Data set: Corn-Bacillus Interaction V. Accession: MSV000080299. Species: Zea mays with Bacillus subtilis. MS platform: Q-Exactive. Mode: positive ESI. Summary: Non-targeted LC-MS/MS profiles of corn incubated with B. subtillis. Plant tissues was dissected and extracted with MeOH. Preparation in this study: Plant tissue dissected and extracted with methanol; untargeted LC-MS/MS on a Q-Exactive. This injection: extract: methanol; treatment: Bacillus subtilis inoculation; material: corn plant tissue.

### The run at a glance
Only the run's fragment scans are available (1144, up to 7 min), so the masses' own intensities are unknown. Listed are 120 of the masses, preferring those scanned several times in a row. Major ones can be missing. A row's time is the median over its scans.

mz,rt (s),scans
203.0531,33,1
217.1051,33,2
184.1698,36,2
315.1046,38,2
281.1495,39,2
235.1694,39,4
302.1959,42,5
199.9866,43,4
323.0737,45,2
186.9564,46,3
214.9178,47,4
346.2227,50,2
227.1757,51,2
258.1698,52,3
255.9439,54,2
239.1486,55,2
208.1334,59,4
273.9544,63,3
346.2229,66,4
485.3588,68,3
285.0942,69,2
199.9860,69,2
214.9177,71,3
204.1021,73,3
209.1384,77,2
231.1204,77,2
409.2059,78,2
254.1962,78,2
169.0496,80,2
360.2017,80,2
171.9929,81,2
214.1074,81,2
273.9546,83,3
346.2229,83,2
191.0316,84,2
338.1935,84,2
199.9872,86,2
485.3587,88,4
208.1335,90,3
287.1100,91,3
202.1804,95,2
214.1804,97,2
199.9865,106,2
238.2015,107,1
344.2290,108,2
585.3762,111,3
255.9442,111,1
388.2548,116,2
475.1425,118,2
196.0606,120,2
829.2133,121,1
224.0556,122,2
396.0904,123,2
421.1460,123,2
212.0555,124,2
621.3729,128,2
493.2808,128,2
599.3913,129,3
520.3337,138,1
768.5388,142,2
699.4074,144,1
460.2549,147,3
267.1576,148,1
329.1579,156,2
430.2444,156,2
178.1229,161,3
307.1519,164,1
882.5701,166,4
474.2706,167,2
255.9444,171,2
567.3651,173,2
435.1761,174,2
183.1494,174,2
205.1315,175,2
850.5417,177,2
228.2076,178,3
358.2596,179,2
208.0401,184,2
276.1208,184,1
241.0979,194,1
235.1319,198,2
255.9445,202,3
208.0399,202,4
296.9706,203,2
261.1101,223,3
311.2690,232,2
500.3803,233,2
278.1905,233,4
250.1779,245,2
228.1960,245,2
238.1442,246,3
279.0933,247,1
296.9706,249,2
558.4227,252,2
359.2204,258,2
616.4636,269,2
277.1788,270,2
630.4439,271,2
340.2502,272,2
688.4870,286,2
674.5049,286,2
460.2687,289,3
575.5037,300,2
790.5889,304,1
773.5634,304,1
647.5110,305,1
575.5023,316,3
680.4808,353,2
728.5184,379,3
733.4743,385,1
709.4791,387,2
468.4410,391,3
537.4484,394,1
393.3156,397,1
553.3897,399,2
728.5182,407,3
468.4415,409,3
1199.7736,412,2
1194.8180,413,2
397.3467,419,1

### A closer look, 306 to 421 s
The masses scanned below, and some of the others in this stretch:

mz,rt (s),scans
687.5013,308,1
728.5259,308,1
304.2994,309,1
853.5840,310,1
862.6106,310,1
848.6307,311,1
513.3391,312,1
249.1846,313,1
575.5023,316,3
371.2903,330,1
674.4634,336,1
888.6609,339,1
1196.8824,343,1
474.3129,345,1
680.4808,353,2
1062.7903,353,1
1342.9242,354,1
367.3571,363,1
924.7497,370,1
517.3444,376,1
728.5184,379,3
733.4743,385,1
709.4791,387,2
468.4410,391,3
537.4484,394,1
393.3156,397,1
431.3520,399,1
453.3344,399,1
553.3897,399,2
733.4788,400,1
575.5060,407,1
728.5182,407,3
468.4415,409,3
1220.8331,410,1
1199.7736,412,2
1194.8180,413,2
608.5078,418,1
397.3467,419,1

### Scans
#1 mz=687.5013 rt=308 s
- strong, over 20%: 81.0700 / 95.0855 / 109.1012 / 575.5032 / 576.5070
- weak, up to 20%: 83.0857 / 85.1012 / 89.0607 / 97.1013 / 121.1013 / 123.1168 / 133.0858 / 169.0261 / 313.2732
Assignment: C38H72O8P+; most likely C38H71O8P as [M+H]+. No structure assigned. Estimated probability 0.85. Likely class: Glycerophospholipids.
Possible structures for C38H71O8P [M+H]+ (probability): CCCCCC=CCC=CCCCCCCCC(=O)OC(COC(=O)CCCCCCCCCCCCCCC)COP(=O)(O)OC: 0.21; CCCCCCCC=CCCCCCCCC(=O)OCC(COP(=O)(O)OC)OC(=O)CCCCCCCC=CCCCCCCC: 0.05; not listed: 0.74
Peak formulas, by exact mass: m/z 575.5032 C37H67O4+ (loss of CH5O4P); m/z 313.2732 C19H37O3+; m/z 169.0261 C4H10O5P+; m/z 123.1168 C9H15+; m/z 121.1013 C9H13+; m/z 109.1012 C8H13+; m/z 97.1013 C7H13+; m/z 95.0855 C7H11+; m/z 85.1012 C6H13+; m/z 83.0857 C6H11+; m/z 81.0700 C6H9+

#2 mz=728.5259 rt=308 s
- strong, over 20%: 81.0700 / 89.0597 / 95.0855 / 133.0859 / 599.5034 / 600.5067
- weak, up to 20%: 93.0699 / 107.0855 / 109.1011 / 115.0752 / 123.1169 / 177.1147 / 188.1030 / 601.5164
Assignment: Ion formula probably C40H75NO8P+. A better scan would help confirm this. Estimated probability 0.75.
Possible structures for C40H71O8P [M+NH4]+ (probability): CCCCCC=CCC=CCCCCCCCC(=O)OCC(COP(=O)(O)OC)OC(=O)CCCCCCCC=CCC=CCCCCC: 0.10; not listed: 0.90
Peak formulas, by exact mass: m/z 601.5164 C39H69O4+ (loss of CH6NO4P); m/z 599.5034 C39H67O4+; m/z 123.1169 C9H15+; m/z 115.0752 C6H11O2+; m/z 109.1011 C8H13+; m/z 107.0855 C8H11+; m/z 95.0855 C7H11+; m/z 93.0699 C7H9+; m/z 81.0700 C6H9+

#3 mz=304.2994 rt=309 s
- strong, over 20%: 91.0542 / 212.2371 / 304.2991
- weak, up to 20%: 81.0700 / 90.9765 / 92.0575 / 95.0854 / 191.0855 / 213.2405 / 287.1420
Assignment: [M]+ of C21H38N; probably Benzododecinium, CCCCCCCCCCCC[N+](C)(C)Cc1ccccc1 or a near isomer. Estimated probability 0.80. Likely class: Benzene and substituted derivatives.
Peak formulas, by exact mass: m/z 304.2991 precursor; m/z 212.2371 C14H30N+ (loss of C7H8); m/z 91.0542 C7H7+

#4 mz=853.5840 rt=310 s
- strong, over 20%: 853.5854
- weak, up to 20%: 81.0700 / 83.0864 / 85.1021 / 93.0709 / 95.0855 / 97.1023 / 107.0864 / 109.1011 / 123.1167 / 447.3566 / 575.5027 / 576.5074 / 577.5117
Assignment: Ion formula probably C42H86NaO15+. Estimated probability 0.86. Likely class: Organooxygen compounds. Another ion of the same compound would help confirm this.
Peak formulas, by exact mass: m/z 853.5854 precursor; m/z 123.1167 C9H15+; m/z 109.1011 C8H13+; m/z 107.0864 C8H11+; m/z 95.0855 C7H11+; m/z 85.1021 C6H13+; m/z 83.0864 C6H11+; m/z 81.0700 C6H9+

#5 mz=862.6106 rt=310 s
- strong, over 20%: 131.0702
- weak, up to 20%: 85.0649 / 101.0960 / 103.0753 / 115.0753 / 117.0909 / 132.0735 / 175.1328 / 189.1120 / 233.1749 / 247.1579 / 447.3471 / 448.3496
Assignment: Ion formula probably C42H88NO16+. Estimated probability 0.57.
Possible structures for C42H84O16 [M+NH4]+ (probability): CC(O)COC(C)COC(C)COC(C)COC(C)COC(C)COC(C)COC(C)COC(C)COC(C)COC(C)COC(C)COC(C)COC(C)C(=O)O (in silico): 0.08; CC(O)COC(C)COC(C)COC(C)COC(C)COC(C)COC(C)COC(C)COC(C)COC(C)COC(C)COC(C)COC(C)COCCC(=O)O: 0.05; not listed: 0.87
Peak formulas, by exact mass: m/z 447.3471 C28H47O4+; m/z 189.1120 C9H17O4+; m/z 131.0702 C6H11O3+; m/z 117.0909 C6H13O2+; m/z 103.0753 C5H11O2+

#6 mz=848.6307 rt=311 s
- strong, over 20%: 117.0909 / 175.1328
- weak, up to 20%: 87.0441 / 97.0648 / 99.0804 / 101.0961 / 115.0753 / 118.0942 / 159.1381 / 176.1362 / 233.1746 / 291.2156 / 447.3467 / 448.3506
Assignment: Likely CC(O)COC(C)COC(C)COC(C)COC(C)COC(C)COC(C)COC(C)COC(C)COC(C)COC(C)COC(C)COC(C)COC(C)CO (C42H86O15, [M+NH4]+). Estimated probability 0.78. Likely class: Organooxygen compounds.
Possible structures for C42H86O15 [M+NH4]+ (probability): CC(O)COC(C)COC(C)COC(C)COC(C)COC(C)COC(C)COC(C)COC(C)COC(C)COC(C)COC(C)COC(C)COC(C)CO: 0.78; not listed: 0.22
Peak formulas, by exact mass: m/z 447.3467 C28H47O4+; m/z 233.1746 C12H25O4+; m/z 175.1328 C9H19O3+; m/z 117.0909 C6H13O2+; m/z 115.0753 C6H11O2+; m/z 101.0961 C6H13O+; m/z 99.0804 C6H11O+

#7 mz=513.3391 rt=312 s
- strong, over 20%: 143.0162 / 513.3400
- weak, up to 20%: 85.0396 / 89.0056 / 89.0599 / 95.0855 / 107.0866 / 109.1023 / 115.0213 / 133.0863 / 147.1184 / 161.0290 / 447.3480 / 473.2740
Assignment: By mass alone: 133.0863 C6H13O3+, 95.0855 C7H11+, 89.0599 C4H9O2+, 85.0396 C3H5N2O+. Possible markers: 89.0599 (polyethylene glycol unit).

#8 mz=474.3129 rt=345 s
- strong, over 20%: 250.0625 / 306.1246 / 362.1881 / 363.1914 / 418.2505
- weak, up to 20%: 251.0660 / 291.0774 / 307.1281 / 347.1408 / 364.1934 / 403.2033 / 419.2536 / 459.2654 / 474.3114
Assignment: Ion formula probably C28H45NO3P+. Estimated probability 0.72. Likely class: Benzene and substituted derivatives.
Possible structures for C28H44NO3P [M+H]+ (probability): CC(C)(C)c1ccc(OP(N)(=O)Oc2ccc(C(C)(C)C)cc2C(C)(C)C)c(C(C)(C)C)c1 (in silico): 0.18; not listed: 0.82
Peak formulas, by exact mass: m/z 474.3114 precursor; m/z 418.2505 C24H37NO3P+ (loss of C4H8); m/z 362.1881 C20H29NO3P+ (loss of C8H16); m/z 306.1246 C16H21NO3P+ (loss of C12H24); m/z 250.0625 C12H13NO3P+

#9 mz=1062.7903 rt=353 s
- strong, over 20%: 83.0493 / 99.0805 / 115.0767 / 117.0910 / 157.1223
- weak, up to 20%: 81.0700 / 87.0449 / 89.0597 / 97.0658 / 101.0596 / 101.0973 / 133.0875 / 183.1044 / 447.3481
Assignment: By mass alone: 89.0597 C4H9O2+, 87.0449 C4H7O2+, 83.0493 C5H7O+, 81.0700 C6H9+. Possible markers: 89.0597 (polyethylene glycol unit).

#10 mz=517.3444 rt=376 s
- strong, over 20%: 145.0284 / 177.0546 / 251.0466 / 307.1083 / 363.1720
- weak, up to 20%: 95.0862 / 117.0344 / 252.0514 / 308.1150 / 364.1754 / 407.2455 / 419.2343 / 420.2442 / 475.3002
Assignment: Tentative formulas, best first: C33H45N2O3+, score 0.10.

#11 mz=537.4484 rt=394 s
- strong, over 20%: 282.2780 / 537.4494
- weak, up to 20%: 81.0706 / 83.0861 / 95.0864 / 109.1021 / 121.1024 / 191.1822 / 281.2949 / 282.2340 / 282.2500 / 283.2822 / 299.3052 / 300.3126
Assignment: By mass alone: 95.0864 C7H11+, 81.0706 C6H9+. Tentative formulas, best first: C28H61N2O7+, score 0.12.

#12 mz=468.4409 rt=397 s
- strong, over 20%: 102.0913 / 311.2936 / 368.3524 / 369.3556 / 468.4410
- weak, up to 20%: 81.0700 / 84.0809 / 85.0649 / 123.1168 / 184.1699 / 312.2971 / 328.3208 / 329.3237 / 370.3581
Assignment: Tentatively CCCCCCCCCCCCCCCCCC(=O)OCCN1C(C)(C)CC(O)CC1(C)C or a related isomer (C29H57NO3, [M+H]+). Estimated probability 0.62. Likely class: Fatty Acyls.
Peak formulas, by exact mass: m/z 468.4410 precursor; m/z 368.3524 C23H46NO2+ (loss of C6H12O); m/z 328.3208 C20H42NO2+ (loss of C9H16O); m/z 311.2936 C20H39O2+ (loss of C9H19NO); m/z 123.1168 C9H15+; m/z 102.0913 C5H12NO+; m/z 85.0649 C5H9O+; m/z 84.0809 C5H10N+; m/z 81.0700 C6H9+

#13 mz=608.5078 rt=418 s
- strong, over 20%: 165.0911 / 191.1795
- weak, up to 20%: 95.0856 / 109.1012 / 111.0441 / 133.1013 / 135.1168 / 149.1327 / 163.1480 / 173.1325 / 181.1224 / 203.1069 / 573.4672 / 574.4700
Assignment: By mass alone: 173.1325 C13H17+, 163.1480 C12H19+, 149.1327 C11H17+, 135.1168 C10H15+, 133.1013 C10H13+, 111.0441 C6H7O2+, 109.1012 C8H13+, 95.0856 C7H11+. Tentative formulas, best first: C40H66NO3+, score 0.24; C33H70NO8+, score 0.16.

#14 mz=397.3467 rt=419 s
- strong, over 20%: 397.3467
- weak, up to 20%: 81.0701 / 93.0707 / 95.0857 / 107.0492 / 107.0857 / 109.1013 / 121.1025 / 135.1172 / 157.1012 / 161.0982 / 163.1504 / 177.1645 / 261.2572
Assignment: C28H45O+; most likely C28H44O as [M+H]+. No structure assigned. Estimated probability 0.75. Likely class: Steroids and steroid derivatives.
Possible structures for C28H44O [M+H]+ (probability): campesta-3,5-dien-7-one, CC(C)C(C)CCC(C)C1CCC2C3C(=O)C=C4C=CCCC4(C)C3CCC12C: 0.10; not listed: 0.90
Peak formulas, by exact mass: m/z 397.3467 precursor; m/z 261.2572 C19H33+ (loss of C9H12O); m/z 177.1645 C13H21+; m/z 157.1012 C12H13+; m/z 135.1172 C10H15+; m/z 109.1013 C8H13+; m/z 107.0857 C8H11+; m/z 107.0492 C7H7O+; m/z 95.0857 C7H11+; m/z 93.0707 C7H9+; m/z 81.0701 C6H9+

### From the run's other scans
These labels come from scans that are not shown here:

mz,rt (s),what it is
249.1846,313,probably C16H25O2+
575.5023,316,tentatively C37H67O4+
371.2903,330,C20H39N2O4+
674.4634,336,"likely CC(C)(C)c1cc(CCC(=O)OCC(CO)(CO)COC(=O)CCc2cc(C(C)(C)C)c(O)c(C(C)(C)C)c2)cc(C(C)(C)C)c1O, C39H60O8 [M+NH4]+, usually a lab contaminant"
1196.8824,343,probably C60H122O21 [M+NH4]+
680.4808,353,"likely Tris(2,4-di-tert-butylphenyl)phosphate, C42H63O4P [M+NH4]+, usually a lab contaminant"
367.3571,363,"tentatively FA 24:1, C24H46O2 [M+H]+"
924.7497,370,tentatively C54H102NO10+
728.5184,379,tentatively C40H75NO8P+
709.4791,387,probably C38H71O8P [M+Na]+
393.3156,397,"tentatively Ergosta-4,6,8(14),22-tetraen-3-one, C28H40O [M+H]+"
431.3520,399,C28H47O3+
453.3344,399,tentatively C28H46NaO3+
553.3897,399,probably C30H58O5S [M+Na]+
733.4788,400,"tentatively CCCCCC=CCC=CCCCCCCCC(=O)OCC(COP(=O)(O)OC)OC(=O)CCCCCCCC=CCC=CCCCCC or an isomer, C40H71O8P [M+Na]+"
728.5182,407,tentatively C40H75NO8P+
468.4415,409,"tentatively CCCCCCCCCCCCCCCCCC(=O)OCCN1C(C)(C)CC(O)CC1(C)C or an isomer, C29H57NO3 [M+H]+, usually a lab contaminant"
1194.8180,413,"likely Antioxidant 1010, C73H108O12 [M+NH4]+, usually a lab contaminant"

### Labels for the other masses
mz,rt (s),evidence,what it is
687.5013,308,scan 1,probably C38H71O8P [M+H]+
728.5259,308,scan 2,tentatively C40H75NO8P+
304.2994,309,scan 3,"likely Benzododecinium or an isomer, C21H38N [M]+, usually a lab contaminant"
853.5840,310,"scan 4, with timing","probably [M+Na]+ of the molecule that gives 848.6307 (C42H86O15), usually a lab contaminant"
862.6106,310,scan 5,tentatively C42H88NO16+
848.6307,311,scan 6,"likely CC(O)COC(C)COC(C)COC(C)COC(C)COC(C)COC(C)COC(C)COC(C)COC(C)COC(C)COC(C)COC(C)COC(C)CO, C42H86O15 [M+NH4]+, usually a lab contaminant"
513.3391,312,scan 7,unknown
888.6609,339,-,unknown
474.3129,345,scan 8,tentatively C28H45NO3P+
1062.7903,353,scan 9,unknown
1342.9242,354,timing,"probably [2M+NH4]+ of the molecule that gives 680.4808 (likely Tris(2,4-di-tert-butylphenyl)phosphate), usually a lab contaminant"
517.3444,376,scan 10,unknown
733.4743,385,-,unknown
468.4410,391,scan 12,"tentatively CCCCCCCCCCCCCCCCCC(=O)OCCN1C(C)(C)CC(O)CC1(C)C or an isomer, C29H57NO3 [M+H]+, usually a lab contaminant"
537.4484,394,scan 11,unknown
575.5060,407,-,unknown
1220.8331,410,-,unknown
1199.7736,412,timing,"probably [M+Na]+ of the molecule that gives 1194.8180 (likely Antioxidant 1010), usually a lab contaminant"
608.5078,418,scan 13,unknown
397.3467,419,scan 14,probably C28H44O [M+H]+

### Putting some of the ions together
- At 311 s, 2 masses probably come from one molecule, likely CC(O)COC(C)COC(C)COC(C)COC(C)COC(C)COC(C)COC(C)COC(C)COC(C)COC(C)COC(C)COC(C)COC(C)CO (C42H86O15), usually a lab contaminant: 848.6307 [M+NH4]+ and 853.5840 [M+Na]+.
- At 353 s, 2 masses probably come from one molecule, likely Tris(2,4-di-tert-butylphenyl)phosphate (C42H63O4P), usually a lab contaminant: 680.4808 [M+NH4]+ and 1342.9242 [2M+NH4]+.
- At 413 s, 2 masses probably come from one molecule, likely Antioxidant 1010 (C73H108O12), usually a lab contaminant: 1194.8180 [M+NH4]+ and 1199.7736 [M+Na]+.